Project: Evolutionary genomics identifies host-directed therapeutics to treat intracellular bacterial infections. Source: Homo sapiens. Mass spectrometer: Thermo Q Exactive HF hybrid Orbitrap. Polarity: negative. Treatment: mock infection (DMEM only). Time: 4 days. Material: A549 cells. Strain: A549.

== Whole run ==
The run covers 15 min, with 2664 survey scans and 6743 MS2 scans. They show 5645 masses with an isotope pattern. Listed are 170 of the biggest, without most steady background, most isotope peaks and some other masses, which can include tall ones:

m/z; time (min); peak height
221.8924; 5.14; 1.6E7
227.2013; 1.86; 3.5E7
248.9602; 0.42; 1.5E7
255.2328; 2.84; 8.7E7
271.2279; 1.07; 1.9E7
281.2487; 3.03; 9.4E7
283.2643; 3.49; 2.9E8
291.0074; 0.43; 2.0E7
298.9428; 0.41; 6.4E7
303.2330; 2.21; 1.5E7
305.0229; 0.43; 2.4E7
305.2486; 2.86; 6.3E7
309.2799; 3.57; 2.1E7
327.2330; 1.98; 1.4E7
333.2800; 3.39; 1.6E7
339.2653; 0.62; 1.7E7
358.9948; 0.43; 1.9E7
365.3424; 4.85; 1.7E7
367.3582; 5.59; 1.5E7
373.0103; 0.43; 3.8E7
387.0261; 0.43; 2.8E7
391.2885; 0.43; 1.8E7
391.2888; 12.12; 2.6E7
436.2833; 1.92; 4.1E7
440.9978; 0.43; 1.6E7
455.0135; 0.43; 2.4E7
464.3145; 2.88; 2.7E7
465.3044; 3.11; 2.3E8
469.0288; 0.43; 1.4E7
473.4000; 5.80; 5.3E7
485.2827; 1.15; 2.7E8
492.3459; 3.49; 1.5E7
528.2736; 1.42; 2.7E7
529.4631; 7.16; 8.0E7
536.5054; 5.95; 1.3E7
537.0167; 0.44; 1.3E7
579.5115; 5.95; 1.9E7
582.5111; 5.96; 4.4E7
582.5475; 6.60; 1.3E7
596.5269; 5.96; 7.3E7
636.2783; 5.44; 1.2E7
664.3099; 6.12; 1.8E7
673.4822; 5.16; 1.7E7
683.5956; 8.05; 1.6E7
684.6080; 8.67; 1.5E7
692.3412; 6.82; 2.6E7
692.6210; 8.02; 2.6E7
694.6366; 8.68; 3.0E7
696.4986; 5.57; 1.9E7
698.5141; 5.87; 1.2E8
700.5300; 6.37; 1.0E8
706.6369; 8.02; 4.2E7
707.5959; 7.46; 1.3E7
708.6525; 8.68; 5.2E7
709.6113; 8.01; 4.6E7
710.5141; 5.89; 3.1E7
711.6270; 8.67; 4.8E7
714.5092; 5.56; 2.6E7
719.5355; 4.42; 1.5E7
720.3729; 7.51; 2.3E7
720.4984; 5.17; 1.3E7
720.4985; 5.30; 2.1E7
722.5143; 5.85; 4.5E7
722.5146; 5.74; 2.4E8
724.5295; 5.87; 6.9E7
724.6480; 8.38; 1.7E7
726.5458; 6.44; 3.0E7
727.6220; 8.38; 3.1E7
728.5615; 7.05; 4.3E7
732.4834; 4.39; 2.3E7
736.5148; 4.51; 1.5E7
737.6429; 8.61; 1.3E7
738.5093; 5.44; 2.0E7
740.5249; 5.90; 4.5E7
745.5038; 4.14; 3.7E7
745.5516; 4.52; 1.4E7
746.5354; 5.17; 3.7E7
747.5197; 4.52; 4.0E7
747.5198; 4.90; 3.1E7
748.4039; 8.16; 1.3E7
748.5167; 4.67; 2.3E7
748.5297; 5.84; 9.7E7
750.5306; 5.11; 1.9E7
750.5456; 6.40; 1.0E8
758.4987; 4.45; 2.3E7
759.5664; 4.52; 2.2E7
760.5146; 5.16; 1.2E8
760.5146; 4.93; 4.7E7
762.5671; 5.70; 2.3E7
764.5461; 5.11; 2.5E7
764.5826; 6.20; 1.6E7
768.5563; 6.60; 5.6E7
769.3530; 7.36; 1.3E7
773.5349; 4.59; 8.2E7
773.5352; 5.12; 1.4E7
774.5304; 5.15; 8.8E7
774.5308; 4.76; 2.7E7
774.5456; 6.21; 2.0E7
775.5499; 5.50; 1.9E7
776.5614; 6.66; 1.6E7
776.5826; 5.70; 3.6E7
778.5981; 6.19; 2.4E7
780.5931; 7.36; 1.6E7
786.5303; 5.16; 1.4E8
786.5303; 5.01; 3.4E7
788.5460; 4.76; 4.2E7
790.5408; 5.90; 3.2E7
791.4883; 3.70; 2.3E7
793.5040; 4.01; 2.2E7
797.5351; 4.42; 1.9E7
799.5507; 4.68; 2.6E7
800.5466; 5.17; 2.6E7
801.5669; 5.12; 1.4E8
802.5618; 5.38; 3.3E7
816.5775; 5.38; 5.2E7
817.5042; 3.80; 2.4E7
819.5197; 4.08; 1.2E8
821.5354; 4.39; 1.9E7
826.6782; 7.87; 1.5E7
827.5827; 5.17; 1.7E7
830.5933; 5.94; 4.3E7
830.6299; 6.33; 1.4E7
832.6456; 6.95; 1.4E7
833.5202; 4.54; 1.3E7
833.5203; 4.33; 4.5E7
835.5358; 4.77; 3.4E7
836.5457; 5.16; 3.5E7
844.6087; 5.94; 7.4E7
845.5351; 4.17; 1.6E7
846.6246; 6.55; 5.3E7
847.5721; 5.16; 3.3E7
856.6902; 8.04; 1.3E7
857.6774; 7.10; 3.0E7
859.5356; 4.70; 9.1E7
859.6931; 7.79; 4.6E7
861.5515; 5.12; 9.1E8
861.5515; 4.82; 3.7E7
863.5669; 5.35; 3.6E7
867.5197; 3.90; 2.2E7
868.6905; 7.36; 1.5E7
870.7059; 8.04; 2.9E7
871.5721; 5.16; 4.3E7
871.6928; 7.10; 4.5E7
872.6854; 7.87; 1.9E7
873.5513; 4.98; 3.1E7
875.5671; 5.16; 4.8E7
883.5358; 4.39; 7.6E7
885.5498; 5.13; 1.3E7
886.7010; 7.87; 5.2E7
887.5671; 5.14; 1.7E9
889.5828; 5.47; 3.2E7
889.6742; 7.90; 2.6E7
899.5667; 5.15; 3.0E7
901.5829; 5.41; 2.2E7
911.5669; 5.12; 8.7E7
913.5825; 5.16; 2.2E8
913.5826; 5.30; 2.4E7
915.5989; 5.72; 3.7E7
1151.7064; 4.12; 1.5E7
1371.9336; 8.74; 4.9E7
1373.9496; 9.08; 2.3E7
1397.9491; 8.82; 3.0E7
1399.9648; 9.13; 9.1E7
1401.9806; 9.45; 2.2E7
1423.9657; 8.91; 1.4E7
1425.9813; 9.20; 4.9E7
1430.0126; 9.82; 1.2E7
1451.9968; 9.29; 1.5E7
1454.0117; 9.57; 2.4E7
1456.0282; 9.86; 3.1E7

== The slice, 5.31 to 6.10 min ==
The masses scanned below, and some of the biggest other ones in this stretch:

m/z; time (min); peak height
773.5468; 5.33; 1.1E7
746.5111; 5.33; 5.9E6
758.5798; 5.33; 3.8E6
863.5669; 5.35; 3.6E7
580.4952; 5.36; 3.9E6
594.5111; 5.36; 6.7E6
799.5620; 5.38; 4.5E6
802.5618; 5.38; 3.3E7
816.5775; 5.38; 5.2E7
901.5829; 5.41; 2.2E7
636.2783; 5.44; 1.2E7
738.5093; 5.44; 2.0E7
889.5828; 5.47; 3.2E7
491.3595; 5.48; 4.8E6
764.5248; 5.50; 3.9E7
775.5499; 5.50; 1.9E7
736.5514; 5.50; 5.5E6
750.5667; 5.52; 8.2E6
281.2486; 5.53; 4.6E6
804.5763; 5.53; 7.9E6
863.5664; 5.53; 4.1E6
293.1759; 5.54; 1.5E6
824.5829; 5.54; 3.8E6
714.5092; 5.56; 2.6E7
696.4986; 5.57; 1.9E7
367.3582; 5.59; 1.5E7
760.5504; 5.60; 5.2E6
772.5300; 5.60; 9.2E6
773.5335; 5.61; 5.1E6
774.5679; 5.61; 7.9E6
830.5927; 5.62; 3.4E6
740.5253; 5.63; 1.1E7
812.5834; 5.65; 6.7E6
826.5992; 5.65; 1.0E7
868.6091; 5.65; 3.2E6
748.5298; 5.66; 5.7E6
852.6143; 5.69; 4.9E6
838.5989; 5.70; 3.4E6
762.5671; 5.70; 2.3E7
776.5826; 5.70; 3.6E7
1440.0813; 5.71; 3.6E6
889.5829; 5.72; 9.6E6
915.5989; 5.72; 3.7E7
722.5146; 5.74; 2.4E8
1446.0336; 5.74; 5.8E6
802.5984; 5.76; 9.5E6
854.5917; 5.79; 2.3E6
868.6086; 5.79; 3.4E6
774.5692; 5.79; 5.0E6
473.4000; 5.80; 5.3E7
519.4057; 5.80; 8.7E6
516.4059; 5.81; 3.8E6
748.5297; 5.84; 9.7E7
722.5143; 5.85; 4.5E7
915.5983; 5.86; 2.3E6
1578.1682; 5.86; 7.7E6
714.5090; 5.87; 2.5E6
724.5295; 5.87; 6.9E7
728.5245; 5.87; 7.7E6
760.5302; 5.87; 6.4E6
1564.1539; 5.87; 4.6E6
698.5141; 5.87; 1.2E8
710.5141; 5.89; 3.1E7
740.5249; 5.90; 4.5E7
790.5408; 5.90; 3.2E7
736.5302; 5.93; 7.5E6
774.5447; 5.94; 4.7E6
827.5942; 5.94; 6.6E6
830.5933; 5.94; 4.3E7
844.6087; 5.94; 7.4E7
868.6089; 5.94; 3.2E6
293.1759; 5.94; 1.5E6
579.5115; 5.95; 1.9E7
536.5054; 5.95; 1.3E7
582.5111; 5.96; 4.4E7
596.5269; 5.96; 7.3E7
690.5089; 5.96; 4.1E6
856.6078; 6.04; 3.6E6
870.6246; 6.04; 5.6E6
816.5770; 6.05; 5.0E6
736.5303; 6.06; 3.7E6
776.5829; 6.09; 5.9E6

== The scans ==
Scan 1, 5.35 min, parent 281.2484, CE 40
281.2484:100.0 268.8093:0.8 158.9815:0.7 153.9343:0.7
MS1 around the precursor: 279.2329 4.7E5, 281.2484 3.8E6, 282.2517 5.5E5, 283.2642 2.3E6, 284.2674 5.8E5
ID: Tentative composition C18H33O2-. A better scan would help confirm this.

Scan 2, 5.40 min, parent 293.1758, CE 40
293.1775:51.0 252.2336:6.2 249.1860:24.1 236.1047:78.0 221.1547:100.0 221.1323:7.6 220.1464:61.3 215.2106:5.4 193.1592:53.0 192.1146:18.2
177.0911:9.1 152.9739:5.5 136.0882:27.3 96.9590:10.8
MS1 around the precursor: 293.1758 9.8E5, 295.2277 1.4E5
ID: Precursor loses CO2 to 249.1860. Tentative formulas, best first: C17H25O4-, score 0.56. If C17H25O4-: assigned product ions: 249.1860 C16H25O2-, 221.1547 C14H21O2-, 221.1323 C17H17-, 193.1592 C13H21O-, 177.0911 C11H13O2-. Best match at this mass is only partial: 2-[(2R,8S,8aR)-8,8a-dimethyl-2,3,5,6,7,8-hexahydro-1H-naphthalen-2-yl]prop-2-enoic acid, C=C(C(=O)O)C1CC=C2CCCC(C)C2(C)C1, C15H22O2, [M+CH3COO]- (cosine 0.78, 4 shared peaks).

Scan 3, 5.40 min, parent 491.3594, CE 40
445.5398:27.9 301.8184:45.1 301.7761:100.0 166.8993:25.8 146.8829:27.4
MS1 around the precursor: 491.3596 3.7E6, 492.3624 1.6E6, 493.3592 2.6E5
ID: Tentative composition C26H51O8-. A better scan would help confirm this. Some main peaks are unassigned, so the spectrum may be mixed.

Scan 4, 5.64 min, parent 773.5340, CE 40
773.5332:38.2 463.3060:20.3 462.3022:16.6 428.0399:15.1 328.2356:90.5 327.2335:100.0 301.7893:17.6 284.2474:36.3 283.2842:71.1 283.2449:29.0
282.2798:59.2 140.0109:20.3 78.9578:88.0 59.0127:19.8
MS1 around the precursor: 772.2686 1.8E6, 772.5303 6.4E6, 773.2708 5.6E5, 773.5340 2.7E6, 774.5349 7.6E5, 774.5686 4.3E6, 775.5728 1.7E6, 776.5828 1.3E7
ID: Composition C45H75NO7P-; not identified further. The selected precursor is its M+1 isotope peak.

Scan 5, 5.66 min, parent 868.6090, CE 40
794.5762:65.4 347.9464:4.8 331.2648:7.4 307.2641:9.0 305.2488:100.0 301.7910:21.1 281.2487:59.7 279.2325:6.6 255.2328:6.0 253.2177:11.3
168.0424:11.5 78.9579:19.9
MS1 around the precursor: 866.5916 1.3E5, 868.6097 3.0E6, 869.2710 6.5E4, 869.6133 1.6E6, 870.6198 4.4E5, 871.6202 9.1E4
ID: Tentatively the lipid PC 38:4 (C46H84NO8P, [M+CH3COO]-).
Fragment ions:
- 168.0424 C4H11NO4P-
- 253.2177 C16H29O2-
- 255.2328 C16H31O2-
- 279.2325 C18H31O2-
- 281.2487 C18H33O2-
- 305.2488 C20H33O2-
- 307.2641 C20H35O2-

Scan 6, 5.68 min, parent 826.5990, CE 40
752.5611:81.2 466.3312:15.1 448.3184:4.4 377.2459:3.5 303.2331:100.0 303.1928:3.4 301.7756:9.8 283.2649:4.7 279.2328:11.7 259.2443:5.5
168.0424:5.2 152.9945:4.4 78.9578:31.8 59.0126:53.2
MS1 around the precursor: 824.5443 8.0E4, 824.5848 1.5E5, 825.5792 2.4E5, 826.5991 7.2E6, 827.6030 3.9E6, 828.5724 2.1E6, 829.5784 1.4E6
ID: Likely formula C44H82NO7P ([M+CH3COO]-, ion C46H85NO9P-).

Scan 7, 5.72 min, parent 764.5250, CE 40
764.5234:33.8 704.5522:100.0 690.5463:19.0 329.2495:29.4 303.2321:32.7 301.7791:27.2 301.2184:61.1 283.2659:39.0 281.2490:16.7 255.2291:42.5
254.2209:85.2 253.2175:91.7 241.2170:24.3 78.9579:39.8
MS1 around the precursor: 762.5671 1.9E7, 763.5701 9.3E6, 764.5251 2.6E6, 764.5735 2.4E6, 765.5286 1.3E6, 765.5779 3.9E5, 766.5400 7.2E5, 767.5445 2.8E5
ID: phosphatidylethanolamine; PE 18:1_20:4; C43H76NO8P; [M-H]-.
Fragment ions:
- 78.9579 O3P-
- 241.2170 C15H29O2-
- 253.2175 C16H29O2-
- 281.2490 C18H33O2-
- 303.2321 C20H31O2-
- 764.5234 C43H75NO8P- precursor

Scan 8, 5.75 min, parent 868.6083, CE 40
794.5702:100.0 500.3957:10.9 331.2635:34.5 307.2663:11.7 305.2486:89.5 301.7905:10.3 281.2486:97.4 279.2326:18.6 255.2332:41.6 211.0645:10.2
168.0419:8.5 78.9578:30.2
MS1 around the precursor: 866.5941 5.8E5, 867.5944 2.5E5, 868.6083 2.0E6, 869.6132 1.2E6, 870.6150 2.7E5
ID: PC 38:4, C46H84NO8P, [M+CH3COO]-; phosphatidylcholine by its class-specific fragments.
Fragment ions:
- 168.0419 C4H11NO4P-
- 211.0645 C13H9NO2-•
- 255.2332 C16H31O2-
- 279.2326 C18H31O2-
- 281.2486 C18H33O2-
- 305.2486 C20H33O2-
- 331.2635 C22H35O2-
- 500.3957 C28H54NO6-
- 794.5702 C45H81NO8P- (loss of C3H6O2)

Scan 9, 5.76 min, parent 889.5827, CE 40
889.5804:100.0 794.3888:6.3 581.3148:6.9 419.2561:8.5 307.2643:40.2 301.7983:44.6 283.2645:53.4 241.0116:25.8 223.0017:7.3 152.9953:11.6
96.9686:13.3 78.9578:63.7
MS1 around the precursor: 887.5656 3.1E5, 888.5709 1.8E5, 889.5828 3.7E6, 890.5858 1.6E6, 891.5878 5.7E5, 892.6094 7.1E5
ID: Fragments are those of a phosphatidylinositol. Mass fits PI 18:0_20:2, C47H87O13P, as [M-H]-. Double-bond positions are not determined.
Fragment ions:
- 96.9686 H2O4P-
- 152.9953 C3H6O5P-
- 223.0017 C6H8O7P-
- 241.0116 C6H10O8P-
- 283.2645 C18H35O2-
- 307.2643 C20H35O2-
- 419.2561 C21H40O6P-
- 889.5804 C47H86O13P- precursor

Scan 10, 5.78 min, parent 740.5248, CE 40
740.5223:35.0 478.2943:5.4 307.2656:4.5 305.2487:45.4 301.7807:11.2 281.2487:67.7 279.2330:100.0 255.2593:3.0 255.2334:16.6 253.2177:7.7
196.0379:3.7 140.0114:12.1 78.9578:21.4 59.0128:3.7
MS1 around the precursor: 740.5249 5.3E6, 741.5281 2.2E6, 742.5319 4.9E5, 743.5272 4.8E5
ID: phosphatidylethanolamine; PE 18:1_18:2; C41H76NO8P; [M-H]-.
Fragment ions:
- 140.0114 C2H7NO4P-
- 253.2177 C16H29O2-
- 255.2334 C16H31O2-
- 279.2330 C18H31O2-
- 281.2487 C18H33O2-
- 305.2487 C20H33O2-
- 478.2943 C23H45NO7P-
- 740.5223 C41H75NO8P- precursor

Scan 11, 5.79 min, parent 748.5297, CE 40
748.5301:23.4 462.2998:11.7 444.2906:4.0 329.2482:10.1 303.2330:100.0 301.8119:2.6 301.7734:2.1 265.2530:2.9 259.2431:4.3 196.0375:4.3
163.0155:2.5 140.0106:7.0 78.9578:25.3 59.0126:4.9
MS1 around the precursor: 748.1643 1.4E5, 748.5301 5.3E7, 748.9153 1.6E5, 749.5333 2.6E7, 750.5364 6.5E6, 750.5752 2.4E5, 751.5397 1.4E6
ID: Composition C43H75NO7P-; not identified further.
Fragment ions:
- 196.0375 C5H11NO5P-
- 259.2431 C19H31-
- 303.2330 C20H31O2-
- 329.2482 C22H33O2-
- 748.5301 C43H75NO7P- precursor

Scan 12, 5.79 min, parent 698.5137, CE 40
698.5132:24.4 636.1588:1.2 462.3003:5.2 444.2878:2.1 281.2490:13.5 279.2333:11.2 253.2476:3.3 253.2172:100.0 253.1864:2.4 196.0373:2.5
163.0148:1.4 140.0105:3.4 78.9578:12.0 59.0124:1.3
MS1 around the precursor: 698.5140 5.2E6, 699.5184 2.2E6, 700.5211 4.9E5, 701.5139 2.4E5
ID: [M-H]- of PE O-34:3, C39H74NO7P.
Fragment ions:
- 253.2172 C16H29O2-
- 279.2333 C18H31O2-
- 281.2490 C18H33O2-
- 698.5132 C39H73NO7P- precursor

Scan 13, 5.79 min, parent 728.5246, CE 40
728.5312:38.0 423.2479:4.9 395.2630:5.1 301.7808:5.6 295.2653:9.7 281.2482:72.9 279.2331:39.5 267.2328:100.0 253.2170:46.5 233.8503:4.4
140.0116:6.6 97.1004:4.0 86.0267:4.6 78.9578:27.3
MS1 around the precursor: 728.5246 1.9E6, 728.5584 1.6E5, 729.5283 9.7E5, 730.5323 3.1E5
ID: phosphatidylethanolamine; PE 17:1_18:1; C40H76NO8P; [M-H]-.
Fragment ions:
- 140.0116 C2H7NO4P-
- 253.2170 C16H29O2-
- 267.2328 C17H31O2-
- 279.2331 C18H31O2-
- 281.2482 C18H33O2-

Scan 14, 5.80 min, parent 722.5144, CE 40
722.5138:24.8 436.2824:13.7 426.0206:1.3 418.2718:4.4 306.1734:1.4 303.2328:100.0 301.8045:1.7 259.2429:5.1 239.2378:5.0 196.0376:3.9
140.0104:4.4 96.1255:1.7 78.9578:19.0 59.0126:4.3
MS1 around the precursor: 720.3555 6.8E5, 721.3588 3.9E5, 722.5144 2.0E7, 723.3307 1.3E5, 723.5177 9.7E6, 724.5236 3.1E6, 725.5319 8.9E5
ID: Composition C41H73NO7P-; not identified further.
Fragment ions:
- 239.2378 C16H31O-
- 259.2429 C19H31-
- 303.2328 C20H31O2-
- 418.2718 C21H41NO5P-
- 436.2824 C21H43NO6P-
- 722.5138 C41H73NO7P- precursor

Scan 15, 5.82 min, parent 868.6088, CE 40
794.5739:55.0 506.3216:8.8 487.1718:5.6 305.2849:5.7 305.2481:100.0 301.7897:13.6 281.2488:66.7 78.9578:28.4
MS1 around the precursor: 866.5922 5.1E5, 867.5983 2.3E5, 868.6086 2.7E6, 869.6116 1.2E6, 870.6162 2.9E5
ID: Level 3: PC 18:1_20:3 | C46H84NO8P | [M+CH3COO]-.
Fragment ions:
- 281.2488 C18H33O2-
- 305.2481 C20H33O2-
- 305.2849 C21H37O-
- 487.1718 C22H32O10P-

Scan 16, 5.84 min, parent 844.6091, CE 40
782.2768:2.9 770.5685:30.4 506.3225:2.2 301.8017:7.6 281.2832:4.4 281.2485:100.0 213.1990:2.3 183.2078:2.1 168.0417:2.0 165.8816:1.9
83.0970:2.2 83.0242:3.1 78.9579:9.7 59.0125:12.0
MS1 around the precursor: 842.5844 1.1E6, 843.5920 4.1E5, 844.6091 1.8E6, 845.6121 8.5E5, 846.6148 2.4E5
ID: Fragments are those of a phosphatidylcholine. Mass fits PC 18:1_18:1, C44H84NO8P, as [M+CH3COO]-.
Fragment ions:
- 281.2485 C18H33O2-
- 770.5685 C43H81NO8P- (loss of C3H6O2)

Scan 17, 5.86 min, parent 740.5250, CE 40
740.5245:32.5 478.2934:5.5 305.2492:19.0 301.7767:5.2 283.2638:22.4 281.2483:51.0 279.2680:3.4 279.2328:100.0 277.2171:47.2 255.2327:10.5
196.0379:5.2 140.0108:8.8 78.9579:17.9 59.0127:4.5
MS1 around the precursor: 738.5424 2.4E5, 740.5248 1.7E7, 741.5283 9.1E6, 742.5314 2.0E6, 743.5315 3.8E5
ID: phosphatidylethanolamine; PE 36:3; C41H76NO8P; [M-H]-.
Fragment ions:
- 140.0108 C2H7NO4P-
- 196.0379 C5H11NO5P-
- 255.2327 C16H31O2-
- 277.2171 C18H29O2-
- 279.2328 C18H31O2-
- 281.2483 C18H33O2-
- 283.2638 C18H35O2-
- 478.2934 C23H45NO7P-
- 740.5245 C41H75NO8P- precursor

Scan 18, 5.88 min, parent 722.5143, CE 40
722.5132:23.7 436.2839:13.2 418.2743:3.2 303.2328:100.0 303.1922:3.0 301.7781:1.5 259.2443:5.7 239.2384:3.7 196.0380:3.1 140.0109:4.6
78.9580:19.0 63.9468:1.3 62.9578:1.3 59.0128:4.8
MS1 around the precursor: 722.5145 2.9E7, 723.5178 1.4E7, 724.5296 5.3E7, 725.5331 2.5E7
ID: Likely formula C41H74NO7P ([M-H]-, ion C41H73NO7P-). Likely class: Glycerophospholipids.
Fragment ions:
- 59.0128 C2H3O2-
- 78.9580 O3P-
- 140.0109 C2H7NO4P-
- 303.2328 C20H31O2-
- 436.2839 C21H43NO6P-
- 722.5132 C41H73NO7P- precursor

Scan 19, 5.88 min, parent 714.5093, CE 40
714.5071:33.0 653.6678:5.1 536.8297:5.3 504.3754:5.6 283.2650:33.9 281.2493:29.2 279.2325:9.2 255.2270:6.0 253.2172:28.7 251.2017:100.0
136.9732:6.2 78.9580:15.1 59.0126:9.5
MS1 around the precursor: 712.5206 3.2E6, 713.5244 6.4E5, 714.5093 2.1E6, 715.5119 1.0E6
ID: Likely formula C39H74NO8P ([M-H]-, ion C39H73NO8P-). Likely class: Glycerophospholipids.
Fragment ions:
- 78.9580 O3P-
- 251.2017 C16H27O2-
- 253.2172 C16H29O2-
- 279.2325 C18H31O2-
- 714.5071 C39H73NO8P- precursor

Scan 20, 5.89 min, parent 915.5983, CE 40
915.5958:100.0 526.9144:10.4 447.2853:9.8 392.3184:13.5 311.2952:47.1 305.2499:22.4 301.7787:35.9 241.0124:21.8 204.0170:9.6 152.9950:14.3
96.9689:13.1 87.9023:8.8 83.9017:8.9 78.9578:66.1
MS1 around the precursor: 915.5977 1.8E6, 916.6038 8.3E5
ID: PI 20:0_20:3, C49H89O13P, [M-H]-; phosphatidylinositol by its class-specific fragments. Chain lengths come from the fragments; sn-positions and double-bond positions are open.
Fragment ions:
- 96.9689 H2O4P-
- 152.9950 C3H6O5P-
- 241.0124 C6H10O8P-
- 311.2952 C20H39O2-
- 915.5958 C49H88O13P- precursor

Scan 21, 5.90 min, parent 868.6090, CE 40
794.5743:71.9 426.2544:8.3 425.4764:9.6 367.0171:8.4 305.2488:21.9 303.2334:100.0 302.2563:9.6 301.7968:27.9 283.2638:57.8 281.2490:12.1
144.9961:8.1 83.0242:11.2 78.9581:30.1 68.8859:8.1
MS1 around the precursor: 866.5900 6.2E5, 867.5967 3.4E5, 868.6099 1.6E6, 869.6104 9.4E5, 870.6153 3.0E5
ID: Composition C48H87NO10P-; not identified further. Likely class: Glycerophospholipids.
Fragment ions:
- 78.9581 O3P-
- 281.2490 C18H33O2-
- 283.2638 C18H35O2-
- 303.2334 C20H31O2-
- 305.2488 C20H33O2-

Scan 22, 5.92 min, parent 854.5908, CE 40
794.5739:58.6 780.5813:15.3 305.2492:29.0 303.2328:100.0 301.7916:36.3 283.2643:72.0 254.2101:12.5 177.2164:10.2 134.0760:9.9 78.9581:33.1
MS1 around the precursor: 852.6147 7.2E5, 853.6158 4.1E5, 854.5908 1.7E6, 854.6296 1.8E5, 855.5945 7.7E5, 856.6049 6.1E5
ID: Comes out with scan 8, and together they fit one molecule, C46H84NO8P, as [M+CH3COO]- there and [M+HCOO]- here. Fragments are those of a phosphatidylcholine. Mass fits PC 18:0_20:4, C46H84NO8P, as [M+HCOO]-. Double-bond positions are not determined.
Fragment ions:
- 78.9581 O3P-
- 283.2643 C18H35O2-
- 303.2328 C20H31O2-

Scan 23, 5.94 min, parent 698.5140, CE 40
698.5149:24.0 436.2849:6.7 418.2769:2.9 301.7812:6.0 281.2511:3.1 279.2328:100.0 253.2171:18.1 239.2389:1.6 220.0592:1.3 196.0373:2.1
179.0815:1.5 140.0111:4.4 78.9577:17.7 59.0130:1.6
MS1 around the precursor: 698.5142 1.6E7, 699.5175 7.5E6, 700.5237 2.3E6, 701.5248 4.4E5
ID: Likely formula C39H74NO7P ([M-H]-, ion C39H73NO7P-). Likely class: Glycerophospholipids.
Fragment ions:
- 140.0111 C2H7NO4P-
- 253.2171 C16H29O2-
- 279.2328 C18H31O2-
- 698.5149 C39H73NO7P- precursor

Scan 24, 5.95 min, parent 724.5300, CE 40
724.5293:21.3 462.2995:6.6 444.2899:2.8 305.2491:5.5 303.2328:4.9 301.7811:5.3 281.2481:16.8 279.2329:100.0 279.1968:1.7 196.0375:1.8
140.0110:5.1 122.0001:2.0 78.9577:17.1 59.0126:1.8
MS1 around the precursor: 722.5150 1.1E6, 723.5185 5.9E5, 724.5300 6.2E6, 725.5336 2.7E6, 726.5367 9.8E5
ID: Likely formula C41H76NO7P ([M-H]-, ion C41H75NO7P-). Likely class: Glycerophospholipids.
Fragment ions:
- 140.0110 C2H7NO4P-
- 279.2329 C18H31O2-
- 281.2481 C18H33O2-
- 303.2328 C20H31O2-
- 305.2491 C20H33O2-
- 462.2995 C23H45NO6P-
- 724.5293 C41H75NO7P- precursor

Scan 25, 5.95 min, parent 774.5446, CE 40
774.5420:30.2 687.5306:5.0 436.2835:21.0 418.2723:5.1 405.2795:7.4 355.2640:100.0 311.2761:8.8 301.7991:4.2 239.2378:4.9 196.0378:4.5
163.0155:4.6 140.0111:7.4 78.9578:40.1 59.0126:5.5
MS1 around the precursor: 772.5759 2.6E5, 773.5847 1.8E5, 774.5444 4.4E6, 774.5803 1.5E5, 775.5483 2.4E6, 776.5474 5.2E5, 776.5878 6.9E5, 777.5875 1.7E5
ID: Likely formula C45H78NO7P ([M-H]-, ion C45H77NO7P-). Likely class: Glycerophospholipids.
Fragment ions:
- 140.0111 C2H7NO4P-
- 163.0155 C5H8O4P-
- 196.0378 C5H11NO5P-
- 239.2378 C16H31O-
- 355.2640 C24H35O2-
- 405.2795 C28H37O2-
- 418.2723 C21H41NO5P-
- 436.2835 C21H43NO6P-
- 774.5420 C45H77NO7P- precursor

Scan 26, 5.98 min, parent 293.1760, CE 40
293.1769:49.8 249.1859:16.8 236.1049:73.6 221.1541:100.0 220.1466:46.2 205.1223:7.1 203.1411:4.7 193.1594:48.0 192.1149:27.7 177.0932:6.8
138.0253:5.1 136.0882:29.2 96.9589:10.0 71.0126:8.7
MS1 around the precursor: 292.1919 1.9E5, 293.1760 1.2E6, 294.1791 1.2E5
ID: Precursor ion composition C17H25O4-; no structure assigned.
Fragment ions:
- 136.0882 C9H12O-•
- 192.1149 C12H16O2-•
- 193.1594 C13H21O- (loss of C4H4O3)
- 205.1223 C13H17O2- (loss of C4H8O2)
- 220.1466 C14H20O2-•
- 221.1541 C14H21O2- (loss of C3H4O2)
- 236.1049 C13H16O4-•
- 249.1859 C16H25O2- (loss of CO2)
- 293.1769 C17H25O4- precursor

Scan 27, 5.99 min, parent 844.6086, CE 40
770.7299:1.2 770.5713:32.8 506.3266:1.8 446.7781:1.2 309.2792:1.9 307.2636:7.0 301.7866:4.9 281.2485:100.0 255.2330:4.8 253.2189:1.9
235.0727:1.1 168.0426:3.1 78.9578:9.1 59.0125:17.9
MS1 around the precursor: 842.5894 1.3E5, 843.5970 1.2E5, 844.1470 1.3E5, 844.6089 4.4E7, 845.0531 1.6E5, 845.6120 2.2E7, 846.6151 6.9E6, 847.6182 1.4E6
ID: Level 3: PC 18:1_18:1 | C44H84NO8P | [M+CH3COO]-.
Fragment ions:
- 255.2330 C16H31O2-
- 281.2485 C18H33O2-
- 307.2636 C20H35O2-
- 770.5713 C43H81NO8P- (loss of C3H6O2)

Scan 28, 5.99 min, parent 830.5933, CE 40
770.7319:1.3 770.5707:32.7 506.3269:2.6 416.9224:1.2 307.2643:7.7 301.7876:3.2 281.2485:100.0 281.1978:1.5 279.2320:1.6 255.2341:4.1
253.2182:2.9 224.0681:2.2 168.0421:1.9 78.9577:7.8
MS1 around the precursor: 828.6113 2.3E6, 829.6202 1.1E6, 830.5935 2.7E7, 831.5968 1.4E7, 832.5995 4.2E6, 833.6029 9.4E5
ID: Comes out with scan 16, and the two masses fit one molecule, C44H84NO8P, as [M+CH3COO]- there and [M+HCOO]- here. PC 18:1_18:1, C44H84NO8P, [M+HCOO]-; phosphatidylcholine by its class-specific fragments.
Fragment ions:
- 281.2485 C18H33O2-
- 307.2643 C20H35O2-
- 770.5707 C43H81NO8P- (loss of C2H4O2)

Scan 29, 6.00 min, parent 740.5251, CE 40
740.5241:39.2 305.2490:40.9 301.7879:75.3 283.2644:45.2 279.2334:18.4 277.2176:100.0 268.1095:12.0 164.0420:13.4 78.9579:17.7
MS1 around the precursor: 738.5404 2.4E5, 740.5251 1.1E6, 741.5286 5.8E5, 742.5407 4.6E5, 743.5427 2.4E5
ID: [M-H]- of PE 36:3, C41H76NO8P.
Fragment ions:
- 268.1095 C13H19NO3P-
- 277.2176 C18H29O2-
- 279.2334 C18H31O2-
- 283.2644 C18H35O2-
- 305.2490 C20H33O2-
- 740.5241 C41H75NO8P- precursor

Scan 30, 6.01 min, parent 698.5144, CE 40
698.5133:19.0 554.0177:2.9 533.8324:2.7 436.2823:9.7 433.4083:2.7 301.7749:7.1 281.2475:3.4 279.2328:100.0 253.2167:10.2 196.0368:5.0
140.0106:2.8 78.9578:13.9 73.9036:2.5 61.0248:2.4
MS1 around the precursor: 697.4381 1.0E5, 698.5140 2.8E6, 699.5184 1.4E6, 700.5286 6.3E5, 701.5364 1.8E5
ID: Likely formula C39H74NO7P ([M-H]-, ion C39H73NO7P-).
Fragment ions:
- 196.0368 C5H11NO5P-
- 253.2167 C16H29O2-
- 279.2328 C18H31O2-
- 436.2823 C21H43NO6P-
- 698.5133 C39H73NO7P- precursor

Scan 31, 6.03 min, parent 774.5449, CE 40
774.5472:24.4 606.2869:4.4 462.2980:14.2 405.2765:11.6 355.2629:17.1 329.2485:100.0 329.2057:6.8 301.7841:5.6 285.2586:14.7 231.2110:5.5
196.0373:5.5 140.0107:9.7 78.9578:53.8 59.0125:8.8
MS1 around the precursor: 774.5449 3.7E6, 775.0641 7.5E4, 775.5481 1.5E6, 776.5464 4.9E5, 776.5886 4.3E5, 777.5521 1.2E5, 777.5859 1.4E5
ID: [M-H]- of PE O-40:7, C45H78NO7P.
Fragment ions:
- 140.0107 C2H7NO4P-
- 196.0373 C5H11NO5P-
- 231.2110 C17H27-
- 285.2586 C21H33-
- 329.2485 C22H33O2-
- 355.2629 C24H35O2-
- 405.2765 C21H42O5P-
- 462.2980 C23H45NO6P-
- 774.5472 C45H77NO7P- precursor

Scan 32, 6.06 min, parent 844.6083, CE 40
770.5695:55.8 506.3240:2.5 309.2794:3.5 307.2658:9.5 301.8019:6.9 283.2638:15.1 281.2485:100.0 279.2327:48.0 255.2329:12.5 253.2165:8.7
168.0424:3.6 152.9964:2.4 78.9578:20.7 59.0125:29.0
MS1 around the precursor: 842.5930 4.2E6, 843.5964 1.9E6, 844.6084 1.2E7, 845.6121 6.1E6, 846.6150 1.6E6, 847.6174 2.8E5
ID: Fragments are those of a phosphatidylcholine. Mass fits PC 18:1_18:1, C44H84NO8P, as [M+CH3COO]-.
Fragment ions:
- 253.2165 C16H29O2-
- 255.2329 C16H31O2-
- 279.2327 C18H31O2-
- 281.2485 C18H33O2-
- 283.2638 C18H35O2-
- 770.5695 C43H81NO8P- (loss of C3H6O2)

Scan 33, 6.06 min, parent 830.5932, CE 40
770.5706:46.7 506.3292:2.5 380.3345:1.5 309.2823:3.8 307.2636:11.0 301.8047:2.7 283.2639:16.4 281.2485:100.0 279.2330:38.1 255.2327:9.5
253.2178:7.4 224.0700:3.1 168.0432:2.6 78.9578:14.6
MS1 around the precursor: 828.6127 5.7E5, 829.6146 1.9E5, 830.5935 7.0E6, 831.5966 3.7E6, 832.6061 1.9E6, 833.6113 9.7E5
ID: This mass peaks at the same time as that of scan 16, and together they fit one molecule, C44H84NO8P, as [M+CH3COO]- there and [M+HCOO]- here. Fragments are those of a phosphatidylcholine. Mass fits PC 18:1_18:1, C44H84NO8P, as [M+HCOO]-.
Fragment ions:
- 253.2178 C16H29O2-
- 255.2327 C16H31O2-
- 279.2330 C18H31O2-
- 281.2485 C18H33O2-
- 283.2639 C18H35O2-
- 307.2636 C20H35O2-
- 770.5706 C43H81NO8P- (loss of C2H4O2)

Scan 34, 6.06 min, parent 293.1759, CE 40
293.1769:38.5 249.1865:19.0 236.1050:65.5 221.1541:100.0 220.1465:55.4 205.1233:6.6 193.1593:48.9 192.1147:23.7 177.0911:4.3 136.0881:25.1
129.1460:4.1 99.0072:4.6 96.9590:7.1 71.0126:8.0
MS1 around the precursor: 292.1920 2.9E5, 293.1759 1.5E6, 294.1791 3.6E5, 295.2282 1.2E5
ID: Precursor ion composition C17H25O4-; no structure assigned.
Fragment ions:
- 177.0911 C11H13O2- (loss of C6H12O2)
- 192.1147 C12H16O2-•
- 193.1593 C13H21O- (loss of C4H4O3)
- 205.1233 C13H17O2- (loss of C4H8O2)
- 220.1465 C14H20O2-•
- 221.1541 C14H21O2- (loss of C3H4O2)
- 236.1050 C13H16O4-•
- 249.1865 C16H25O2- (loss of CO2)
- 293.1769 C17H25O4- precursor

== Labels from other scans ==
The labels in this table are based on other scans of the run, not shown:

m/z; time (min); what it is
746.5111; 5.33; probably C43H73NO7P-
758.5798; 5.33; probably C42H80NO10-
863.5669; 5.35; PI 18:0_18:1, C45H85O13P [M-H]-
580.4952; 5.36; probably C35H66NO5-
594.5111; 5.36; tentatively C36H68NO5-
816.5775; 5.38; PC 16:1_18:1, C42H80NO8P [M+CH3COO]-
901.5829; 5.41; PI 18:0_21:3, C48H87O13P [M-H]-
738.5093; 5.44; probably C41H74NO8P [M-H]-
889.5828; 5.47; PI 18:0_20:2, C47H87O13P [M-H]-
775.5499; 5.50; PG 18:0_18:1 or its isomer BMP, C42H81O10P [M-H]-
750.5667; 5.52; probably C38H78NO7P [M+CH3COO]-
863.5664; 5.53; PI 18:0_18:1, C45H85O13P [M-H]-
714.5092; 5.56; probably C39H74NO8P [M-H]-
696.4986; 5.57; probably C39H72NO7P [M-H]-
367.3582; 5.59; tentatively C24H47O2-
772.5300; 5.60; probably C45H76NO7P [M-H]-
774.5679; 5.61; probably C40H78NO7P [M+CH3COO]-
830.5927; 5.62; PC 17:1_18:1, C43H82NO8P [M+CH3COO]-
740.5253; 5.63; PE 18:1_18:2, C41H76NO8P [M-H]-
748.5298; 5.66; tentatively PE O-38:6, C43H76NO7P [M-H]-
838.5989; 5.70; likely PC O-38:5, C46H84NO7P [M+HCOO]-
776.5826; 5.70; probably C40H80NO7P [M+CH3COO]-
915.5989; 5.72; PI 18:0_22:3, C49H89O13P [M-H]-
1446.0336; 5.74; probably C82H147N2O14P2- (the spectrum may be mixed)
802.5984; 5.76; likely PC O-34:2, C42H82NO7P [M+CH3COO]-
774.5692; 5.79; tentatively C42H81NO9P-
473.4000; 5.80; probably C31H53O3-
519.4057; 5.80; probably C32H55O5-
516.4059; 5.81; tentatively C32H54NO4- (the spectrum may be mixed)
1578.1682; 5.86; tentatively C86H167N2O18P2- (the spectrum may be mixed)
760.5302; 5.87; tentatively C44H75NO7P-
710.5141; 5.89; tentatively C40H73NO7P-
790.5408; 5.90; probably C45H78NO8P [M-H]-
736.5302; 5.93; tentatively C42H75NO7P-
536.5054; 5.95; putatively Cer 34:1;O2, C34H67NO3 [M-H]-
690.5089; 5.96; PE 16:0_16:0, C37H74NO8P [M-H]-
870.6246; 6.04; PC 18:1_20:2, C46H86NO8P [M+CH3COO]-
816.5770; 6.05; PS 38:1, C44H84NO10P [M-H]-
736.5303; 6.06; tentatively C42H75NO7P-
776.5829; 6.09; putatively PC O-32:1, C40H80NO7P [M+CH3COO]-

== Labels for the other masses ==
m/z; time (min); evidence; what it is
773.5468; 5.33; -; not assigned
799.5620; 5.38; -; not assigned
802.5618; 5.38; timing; probably [M+HCOO]- of the molecule that gives 816.5775 (PC 16:1_18:1)
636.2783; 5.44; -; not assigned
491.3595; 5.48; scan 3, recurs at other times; tentatively C26H51O8- (the spectrum may be mixed) (perhaps background, or a peak's tail)
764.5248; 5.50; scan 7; PE 18:1_20:4, C43H76NO8P [M-H]-
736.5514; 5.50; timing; probably [M+HCOO]- of the molecule that gives 750.5667 (C38H78NO7P)
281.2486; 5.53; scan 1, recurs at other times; tentatively C18H33O2- (perhaps background, or a peak's tail)
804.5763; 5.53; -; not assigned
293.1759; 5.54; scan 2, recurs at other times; not assigned (perhaps background, or a peak's tail)
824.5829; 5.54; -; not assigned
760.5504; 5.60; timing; probably [M+HCOO]- of the molecule that gives 774.5679 (C40H78NO7P)
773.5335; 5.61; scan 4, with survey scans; probably an isotope peak of 772.5300
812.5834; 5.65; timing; probably [M+HCOO]- of the molecule that gives 826.5992 (C44H82NO7P)
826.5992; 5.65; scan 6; probably C44H82NO7P [M+CH3COO]-
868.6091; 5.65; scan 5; tentatively PC 38:4, C46H84NO8P [M+CH3COO]-
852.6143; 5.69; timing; probably [M+CH3COO]- of the molecule that gives 838.5989 (likely PC O-38:5)
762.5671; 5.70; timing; probably [M+HCOO]- of the molecule that gives 776.5826 (C40H80NO7P)
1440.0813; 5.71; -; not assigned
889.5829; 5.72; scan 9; PI 18:0_20:2, C47H87O13P [M-H]-
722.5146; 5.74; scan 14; C41H73NO7P-
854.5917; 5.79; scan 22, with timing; probably [M+HCOO]- of the molecule that gives 868.6086 (PC 38:4)
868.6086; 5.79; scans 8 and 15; PC 38:4, C46H84NO8P [M+CH3COO]-
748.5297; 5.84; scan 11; C43H75NO7P-
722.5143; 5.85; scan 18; probably C41H74NO7P [M-H]-
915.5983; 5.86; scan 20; PI 20:0_20:3, C49H89O13P [M-H]-
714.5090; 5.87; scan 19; probably C39H74NO8P [M-H]-
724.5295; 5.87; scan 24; probably C41H76NO7P [M-H]-
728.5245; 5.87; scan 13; PE 17:1_18:1, C40H76NO8P [M-H]-
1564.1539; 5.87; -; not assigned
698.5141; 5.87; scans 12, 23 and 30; PE O-34:3, C39H74NO7P [M-H]-
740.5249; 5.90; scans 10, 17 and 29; PE 18:1_18:2, C41H76NO8P [M-H]-
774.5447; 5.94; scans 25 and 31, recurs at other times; PE O-40:7, C45H78NO7P [M-H]- (perhaps background, or a peak's tail)
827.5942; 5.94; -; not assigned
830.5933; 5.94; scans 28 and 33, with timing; probably [M+HCOO]- of the molecule that gives 844.6087 (PC 18:1_18:1)
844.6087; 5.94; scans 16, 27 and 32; PC 18:1_18:1, C44H84NO8P [M+CH3COO]-
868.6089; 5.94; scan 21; C48H87NO10P-
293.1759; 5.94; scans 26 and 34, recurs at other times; C17H25O4- (perhaps background, or a peak's tail)
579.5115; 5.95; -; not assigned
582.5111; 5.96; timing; probably [M+HCOO]- of the molecule that gives 536.5054 (putatively Cer 34:1;O2)
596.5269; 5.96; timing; probably [M+CH3COO]- of the molecule that gives 536.5054 (putatively Cer 34:1;O2)
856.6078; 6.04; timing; probably [M+HCOO]- of the molecule that gives 870.6246 (PC 18:1_20:2)

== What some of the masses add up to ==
- At 5.38 min, 2 masses probably come from one molecule, PC 16:1_18:1 (C42H80NO8P): 816.5775 [M+CH3COO]- and 802.5618 [M+HCOO]-.
- At 5.52 min, 2 masses probably come from one molecule, C38H78NO7P: 750.5667 [M+CH3COO]- and 736.5514 [M+HCOO]-.
- At 5.61 min, 2 masses probably come from one molecule, C40H78NO7P: 774.5679 [M+CH3COO]- and 760.5504 [M+HCOO]-.
- At 5.65 min, 2 masses probably come from one molecule, C44H82NO7P: 826.5992 [M+CH3COO]- and 812.5834 [M+HCOO]-.
- At 5.70 min, 2 masses probably come from one molecule, likely PC O-38:5 (C46H84NO7P): 838.5989 [M+HCOO]- and 852.6143 [M+CH3COO]-.
- At 5.70 min, 2 masses probably come from one molecule, C40H80NO7P: 776.5826 [M+CH3COO]- and 762.5671 [M+HCOO]-.
- At 5.79 min, 2 masses probably come from one molecule, PC 38:4 (C46H84NO8P): 868.6086 [M+CH3COO]- and 854.5917 [M+HCOO]-.
- At 5.94 min, 2 masses probably come from one molecule, PC 18:1_18:1 (C44H84NO8P): 844.6087 [M+CH3COO]- and 830.5933 [M+HCOO]-.
- At 5.95 min, 3 masses probably come from one molecule, putatively Cer 34:1;O2 (C34H67NO3): 536.5054 [M-H]-, 582.5111 [M+HCOO]- and 596.5269 [M+CH3COO]-.
- At 6.04 min, 2 masses probably come from one molecule, PC 18:1_20:2 (C46H86NO8P): 870.6246 [M+CH3COO]- and 856.6078 [M+HCOO]-.